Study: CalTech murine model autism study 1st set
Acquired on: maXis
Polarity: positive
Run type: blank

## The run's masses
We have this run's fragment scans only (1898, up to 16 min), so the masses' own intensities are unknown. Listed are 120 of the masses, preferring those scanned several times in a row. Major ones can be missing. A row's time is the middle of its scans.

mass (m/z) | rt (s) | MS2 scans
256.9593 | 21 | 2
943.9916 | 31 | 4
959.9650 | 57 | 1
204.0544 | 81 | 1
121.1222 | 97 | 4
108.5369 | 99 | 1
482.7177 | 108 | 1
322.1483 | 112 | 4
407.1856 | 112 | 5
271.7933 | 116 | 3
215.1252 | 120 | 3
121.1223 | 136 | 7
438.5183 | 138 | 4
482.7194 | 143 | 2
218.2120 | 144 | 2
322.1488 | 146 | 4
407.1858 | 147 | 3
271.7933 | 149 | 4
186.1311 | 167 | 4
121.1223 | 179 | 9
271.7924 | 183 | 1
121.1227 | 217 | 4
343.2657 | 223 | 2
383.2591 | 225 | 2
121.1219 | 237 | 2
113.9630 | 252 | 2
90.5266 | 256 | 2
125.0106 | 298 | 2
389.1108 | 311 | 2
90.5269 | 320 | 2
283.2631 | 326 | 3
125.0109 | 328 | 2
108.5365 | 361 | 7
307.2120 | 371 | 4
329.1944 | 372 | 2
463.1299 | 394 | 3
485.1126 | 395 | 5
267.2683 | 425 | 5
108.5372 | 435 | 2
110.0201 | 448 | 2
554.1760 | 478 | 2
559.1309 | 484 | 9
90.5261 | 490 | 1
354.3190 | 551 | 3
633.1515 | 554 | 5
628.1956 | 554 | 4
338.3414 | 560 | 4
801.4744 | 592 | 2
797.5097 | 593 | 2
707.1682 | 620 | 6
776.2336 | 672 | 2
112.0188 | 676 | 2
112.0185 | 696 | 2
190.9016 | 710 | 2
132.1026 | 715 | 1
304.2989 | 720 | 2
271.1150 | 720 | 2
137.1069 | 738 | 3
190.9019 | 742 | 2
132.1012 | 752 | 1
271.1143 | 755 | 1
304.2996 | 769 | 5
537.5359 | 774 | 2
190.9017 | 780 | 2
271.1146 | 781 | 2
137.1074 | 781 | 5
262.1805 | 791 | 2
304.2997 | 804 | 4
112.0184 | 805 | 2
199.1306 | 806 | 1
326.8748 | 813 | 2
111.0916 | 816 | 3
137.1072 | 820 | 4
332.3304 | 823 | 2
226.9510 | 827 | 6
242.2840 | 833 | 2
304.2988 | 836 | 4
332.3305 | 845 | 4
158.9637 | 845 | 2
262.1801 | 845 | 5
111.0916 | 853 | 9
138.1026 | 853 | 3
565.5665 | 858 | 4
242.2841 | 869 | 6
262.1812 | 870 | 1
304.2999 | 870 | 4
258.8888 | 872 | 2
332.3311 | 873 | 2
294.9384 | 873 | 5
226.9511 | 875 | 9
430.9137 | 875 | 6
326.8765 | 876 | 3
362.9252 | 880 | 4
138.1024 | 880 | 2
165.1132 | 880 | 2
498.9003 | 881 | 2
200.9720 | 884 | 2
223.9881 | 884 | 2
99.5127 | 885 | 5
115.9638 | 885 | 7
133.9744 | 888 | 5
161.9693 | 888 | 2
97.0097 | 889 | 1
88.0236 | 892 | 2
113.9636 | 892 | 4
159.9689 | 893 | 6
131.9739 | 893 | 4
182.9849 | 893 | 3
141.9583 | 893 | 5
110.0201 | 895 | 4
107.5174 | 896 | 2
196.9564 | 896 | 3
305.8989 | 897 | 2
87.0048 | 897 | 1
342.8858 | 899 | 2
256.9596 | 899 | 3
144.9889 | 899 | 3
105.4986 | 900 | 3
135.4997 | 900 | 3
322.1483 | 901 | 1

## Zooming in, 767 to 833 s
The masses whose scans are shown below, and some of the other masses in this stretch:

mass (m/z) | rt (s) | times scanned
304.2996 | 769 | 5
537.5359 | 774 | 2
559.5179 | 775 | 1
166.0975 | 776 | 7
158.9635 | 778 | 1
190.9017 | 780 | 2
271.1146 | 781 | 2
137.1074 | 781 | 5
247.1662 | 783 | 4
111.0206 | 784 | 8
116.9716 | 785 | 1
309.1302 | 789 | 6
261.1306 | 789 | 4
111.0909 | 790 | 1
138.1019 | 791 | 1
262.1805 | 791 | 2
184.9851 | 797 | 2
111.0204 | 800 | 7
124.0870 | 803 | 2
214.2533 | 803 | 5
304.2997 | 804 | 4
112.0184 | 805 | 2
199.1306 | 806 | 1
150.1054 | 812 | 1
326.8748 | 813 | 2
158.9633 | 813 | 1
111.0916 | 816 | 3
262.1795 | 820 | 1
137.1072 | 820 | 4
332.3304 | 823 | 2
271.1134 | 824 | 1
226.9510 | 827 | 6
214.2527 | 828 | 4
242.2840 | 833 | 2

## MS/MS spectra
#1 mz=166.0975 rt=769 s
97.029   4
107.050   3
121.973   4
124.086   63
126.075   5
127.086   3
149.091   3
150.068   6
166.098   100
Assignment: Likely formula C8H11N3O ([M+H]+, ion C8H12N3O+).
Peak assignments:
166.098 = precursor
127.086 = C6H11N2O+ (C2HN lost)
124.086 = C6H10N3+ (C2H2O lost)
107.050 = C7H7O+ (CH5N3 lost)

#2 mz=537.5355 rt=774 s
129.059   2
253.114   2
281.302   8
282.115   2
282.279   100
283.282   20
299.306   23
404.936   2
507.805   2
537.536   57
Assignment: [M+H]+ of C34H68N2O2; a weak lead is N-[2-(hexadecanoylamino)ethyl]hexadecanamide, CCCCCCCCCCCCCCCC(=O)NCCNC(=O)CCCCCCCCCCCCCCC or something close to it. Likely class: Fatty Acyls.
Peak assignments:
537.536 = precursor
299.306 = C18H39N2O+
282.279 = C18H36NO+

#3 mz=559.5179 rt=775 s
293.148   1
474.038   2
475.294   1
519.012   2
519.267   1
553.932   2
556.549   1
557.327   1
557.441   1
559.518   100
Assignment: Elutes with scan 2, and the two masses fit one molecule, C34H68N2O2, as [M+H]+ there and [M+Na]+ here. That would make the ion C34H68N2NaO2+.

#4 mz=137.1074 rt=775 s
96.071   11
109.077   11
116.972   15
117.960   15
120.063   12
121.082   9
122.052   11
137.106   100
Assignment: Likely formula C8H12N2 ([M+H]+, ion C8H13N2+).

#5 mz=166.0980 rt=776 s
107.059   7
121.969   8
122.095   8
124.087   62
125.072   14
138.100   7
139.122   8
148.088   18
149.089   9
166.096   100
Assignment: The ion is C8H12N3O+. This scan alone may not settle the call.

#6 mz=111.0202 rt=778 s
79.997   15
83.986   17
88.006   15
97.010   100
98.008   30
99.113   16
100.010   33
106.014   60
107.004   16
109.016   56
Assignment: The ion is C2H8O3P+. This scan alone may not settle the call.

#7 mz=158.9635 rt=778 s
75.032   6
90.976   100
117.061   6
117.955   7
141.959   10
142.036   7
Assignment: Likely salt cluster ion. This scan alone may not settle the call.

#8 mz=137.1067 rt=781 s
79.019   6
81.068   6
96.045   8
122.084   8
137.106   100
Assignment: Likely formula C8H12N2 ([M+H]+, ion C8H13N2+).

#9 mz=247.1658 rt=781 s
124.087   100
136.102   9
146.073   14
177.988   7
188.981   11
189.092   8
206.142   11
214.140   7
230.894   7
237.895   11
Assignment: Tentative composition C12H19N6+. This scan alone may not settle the call.
Peak assignments:
124.087 = C6H10N3+

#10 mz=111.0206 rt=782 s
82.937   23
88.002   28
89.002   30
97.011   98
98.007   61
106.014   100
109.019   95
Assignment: The ion is C2H8O3P+. This scan alone may not settle the call.

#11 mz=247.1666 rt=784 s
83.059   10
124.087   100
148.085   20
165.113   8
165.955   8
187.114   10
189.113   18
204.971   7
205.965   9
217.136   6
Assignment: Tentative composition C12H19N6+. This scan alone may not settle the call.
Peak assignments:
189.113 = C10H13N4+ (C2H6N2 lost)
165.113 = C8H13N4+ (C4H6N2 lost)
124.087 = C6H10N3+
83.059 = C4H7N2+

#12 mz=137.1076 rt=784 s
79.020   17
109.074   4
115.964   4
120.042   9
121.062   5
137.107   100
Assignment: Tentative composition C8H13N2+. This scan alone may not settle the call.

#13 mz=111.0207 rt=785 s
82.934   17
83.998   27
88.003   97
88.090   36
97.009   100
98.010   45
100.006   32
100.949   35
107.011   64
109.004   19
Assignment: Tentative composition C2H8O3P+.

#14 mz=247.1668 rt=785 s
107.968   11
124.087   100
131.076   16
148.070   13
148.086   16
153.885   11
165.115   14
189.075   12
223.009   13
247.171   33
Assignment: Tentative composition C12H19N6+. This scan alone may not settle the call.
Peak assignments:
148.086 = C8H10N3+ (C4H9N3 lost)
124.087 = C6H10N3+

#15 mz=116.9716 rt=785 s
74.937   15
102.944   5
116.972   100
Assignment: Likely inorganic or metal-containing ion.

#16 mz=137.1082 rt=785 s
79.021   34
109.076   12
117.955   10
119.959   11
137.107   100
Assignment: Tentative composition C8H13N2+. This scan alone may not settle the call.

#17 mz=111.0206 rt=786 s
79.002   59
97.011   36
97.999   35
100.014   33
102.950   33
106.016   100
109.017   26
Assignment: Tentative composition C2H8O3P+. This scan alone may not settle the call.

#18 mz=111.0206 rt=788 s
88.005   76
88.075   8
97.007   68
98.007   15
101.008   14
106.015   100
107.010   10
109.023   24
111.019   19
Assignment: Tentative composition C2H8O3P+. This scan alone may not settle the call.

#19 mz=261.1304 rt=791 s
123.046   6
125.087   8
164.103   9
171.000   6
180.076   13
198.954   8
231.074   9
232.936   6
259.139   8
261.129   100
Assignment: Formula: undetermined. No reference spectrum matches.

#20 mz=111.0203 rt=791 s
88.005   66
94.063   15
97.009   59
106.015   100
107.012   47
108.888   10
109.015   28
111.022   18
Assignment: Tentative composition C2H8O3P+. This scan alone may not settle the call.

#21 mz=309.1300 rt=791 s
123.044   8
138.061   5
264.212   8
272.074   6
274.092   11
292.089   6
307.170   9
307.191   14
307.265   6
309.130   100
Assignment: Losses from the precursor: H2O + NH3 to 274.092. Small ions: 123.044 C7H7O2+. Formula: undetermined. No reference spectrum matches.

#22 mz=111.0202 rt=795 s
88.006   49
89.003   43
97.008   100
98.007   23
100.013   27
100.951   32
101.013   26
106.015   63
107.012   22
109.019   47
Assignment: Tentative composition C2H8O3P+. This scan alone may not settle the call.

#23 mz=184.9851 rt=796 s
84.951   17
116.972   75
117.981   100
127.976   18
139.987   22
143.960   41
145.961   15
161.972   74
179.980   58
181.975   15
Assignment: Likely inorganic or metal-containing ion.

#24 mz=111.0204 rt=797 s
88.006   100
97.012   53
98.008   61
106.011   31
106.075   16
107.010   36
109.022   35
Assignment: Tentative composition C2H8O3P+. This scan alone may not settle the call.

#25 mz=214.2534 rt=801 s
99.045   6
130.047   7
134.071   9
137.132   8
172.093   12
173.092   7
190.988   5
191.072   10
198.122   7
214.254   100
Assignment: The ion is C14H32N+. This scan alone may not settle the call.

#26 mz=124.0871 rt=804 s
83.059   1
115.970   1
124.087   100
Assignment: The ion is C6H10N3+. May be an in-source fragment.
Peak assignments:
124.087 = precursor
83.059 = C4H7N2+ (C2H3N lost)

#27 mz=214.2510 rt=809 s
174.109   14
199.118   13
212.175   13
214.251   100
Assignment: Tentative composition C14H32N+. This scan alone may not settle the call.

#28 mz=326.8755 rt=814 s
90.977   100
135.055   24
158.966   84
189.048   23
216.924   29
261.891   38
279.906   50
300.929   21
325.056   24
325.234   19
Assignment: Likely inorganic or metal-containing ion. This scan alone may not settle the call.

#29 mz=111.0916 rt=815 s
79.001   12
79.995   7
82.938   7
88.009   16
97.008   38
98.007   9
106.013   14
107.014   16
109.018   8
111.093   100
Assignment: Tentative composition C6H11N2+. This scan alone may not settle the call.

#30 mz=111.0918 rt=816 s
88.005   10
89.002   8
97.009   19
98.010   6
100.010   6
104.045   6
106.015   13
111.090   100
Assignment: Tentative composition C6H11N2+. This scan alone may not settle the call.

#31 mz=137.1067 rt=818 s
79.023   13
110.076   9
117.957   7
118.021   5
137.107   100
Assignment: Tentative composition C8H13N2+. This scan alone may not settle the call.

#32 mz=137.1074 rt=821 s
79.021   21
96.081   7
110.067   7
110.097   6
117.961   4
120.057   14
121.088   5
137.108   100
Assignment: Tentative composition C8H13N2+. This scan alone may not settle the call.

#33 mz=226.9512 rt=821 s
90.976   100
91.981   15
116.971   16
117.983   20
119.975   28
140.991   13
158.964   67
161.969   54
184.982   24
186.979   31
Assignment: Likely salt cluster ion. This scan alone may not settle the call.

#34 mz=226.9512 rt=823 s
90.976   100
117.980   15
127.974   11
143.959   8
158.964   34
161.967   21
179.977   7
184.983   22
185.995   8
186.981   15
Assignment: Likely salt cluster ion.

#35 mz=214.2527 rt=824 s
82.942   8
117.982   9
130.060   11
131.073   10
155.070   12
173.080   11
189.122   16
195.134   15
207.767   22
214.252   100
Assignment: Tentative composition C14H32N+.

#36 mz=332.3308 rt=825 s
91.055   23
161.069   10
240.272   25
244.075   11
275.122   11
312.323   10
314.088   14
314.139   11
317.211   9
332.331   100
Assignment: Tentative composition C23H42N+.

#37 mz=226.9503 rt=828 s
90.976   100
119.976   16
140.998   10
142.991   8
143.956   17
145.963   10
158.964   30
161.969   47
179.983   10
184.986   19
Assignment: Likely salt cluster ion.

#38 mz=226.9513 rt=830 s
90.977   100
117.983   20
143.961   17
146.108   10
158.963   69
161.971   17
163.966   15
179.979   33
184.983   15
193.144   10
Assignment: Likely salt cluster ion. This scan alone may not settle the call.

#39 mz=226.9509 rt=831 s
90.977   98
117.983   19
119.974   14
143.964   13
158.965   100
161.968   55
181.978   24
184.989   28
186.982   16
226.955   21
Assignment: Likely salt cluster ion. This scan alone may not settle the call.

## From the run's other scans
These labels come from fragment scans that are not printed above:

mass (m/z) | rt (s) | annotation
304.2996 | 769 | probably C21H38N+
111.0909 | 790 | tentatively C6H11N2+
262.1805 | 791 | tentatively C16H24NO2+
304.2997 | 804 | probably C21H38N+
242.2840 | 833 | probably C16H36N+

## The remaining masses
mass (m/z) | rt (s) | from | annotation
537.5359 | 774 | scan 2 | tentatively N-[2-(hexadecanoylamino)ethyl]hexadecanamide or an isomer, C34H68N2O2 [M+H]+, usually a lab contaminant
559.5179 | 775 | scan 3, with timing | probably [M+Na]+ of the molecule that gives 537.5359 (tentatively N-[2-(hexadecanoylamino)ethyl]hexadecanamide or an isomer), usually a lab contaminant
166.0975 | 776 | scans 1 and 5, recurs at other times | probably C8H11N3O [M+H]+ (perhaps background, or a peak's tail)
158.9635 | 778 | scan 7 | probably a salt cluster ion
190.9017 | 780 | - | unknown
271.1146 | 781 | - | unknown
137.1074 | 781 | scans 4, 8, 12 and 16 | probably C8H12N2 [M+H]+
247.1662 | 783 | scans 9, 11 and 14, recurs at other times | tentatively C12H19N6+ (perhaps background, or a peak's tail)
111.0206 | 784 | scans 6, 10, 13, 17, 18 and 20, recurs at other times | probably C2H8O3P+ (perhaps background, or a peak's tail)
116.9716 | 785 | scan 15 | probably an inorganic or metal-containing ion
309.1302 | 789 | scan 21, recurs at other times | unknown (perhaps background, or a peak's tail)
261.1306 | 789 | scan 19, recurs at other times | unknown (perhaps background, or a peak's tail)
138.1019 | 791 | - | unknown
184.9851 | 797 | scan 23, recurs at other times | probably an inorganic or metal-containing ion (perhaps background, or a peak's tail)
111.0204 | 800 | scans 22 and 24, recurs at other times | tentatively C2H8O3P+ (perhaps background, or a peak's tail)
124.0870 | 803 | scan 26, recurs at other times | probably C6H10N3+ (perhaps background, or a peak's tail)
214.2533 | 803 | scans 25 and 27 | probably C14H32N+
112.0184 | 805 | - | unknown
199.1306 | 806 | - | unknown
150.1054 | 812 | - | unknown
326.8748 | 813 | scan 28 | probably an inorganic or metal-containing ion
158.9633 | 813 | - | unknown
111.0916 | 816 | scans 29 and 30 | tentatively C6H11N2+
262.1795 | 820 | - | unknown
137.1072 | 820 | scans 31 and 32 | tentatively C8H13N2+
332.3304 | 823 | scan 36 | tentatively C23H42N+
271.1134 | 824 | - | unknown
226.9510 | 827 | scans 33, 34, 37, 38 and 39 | probably a salt cluster ion
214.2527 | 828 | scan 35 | tentatively C14H32N+

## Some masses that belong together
- At 774 s, 2 masses probably come from one molecule, tentatively N-[2-(hexadecanoylamino)ethyl]hexadecanamide or an isomer (C34H68N2O2), usually a lab contaminant: 537.5359 [M+H]+ and 559.5179 [M+Na]+.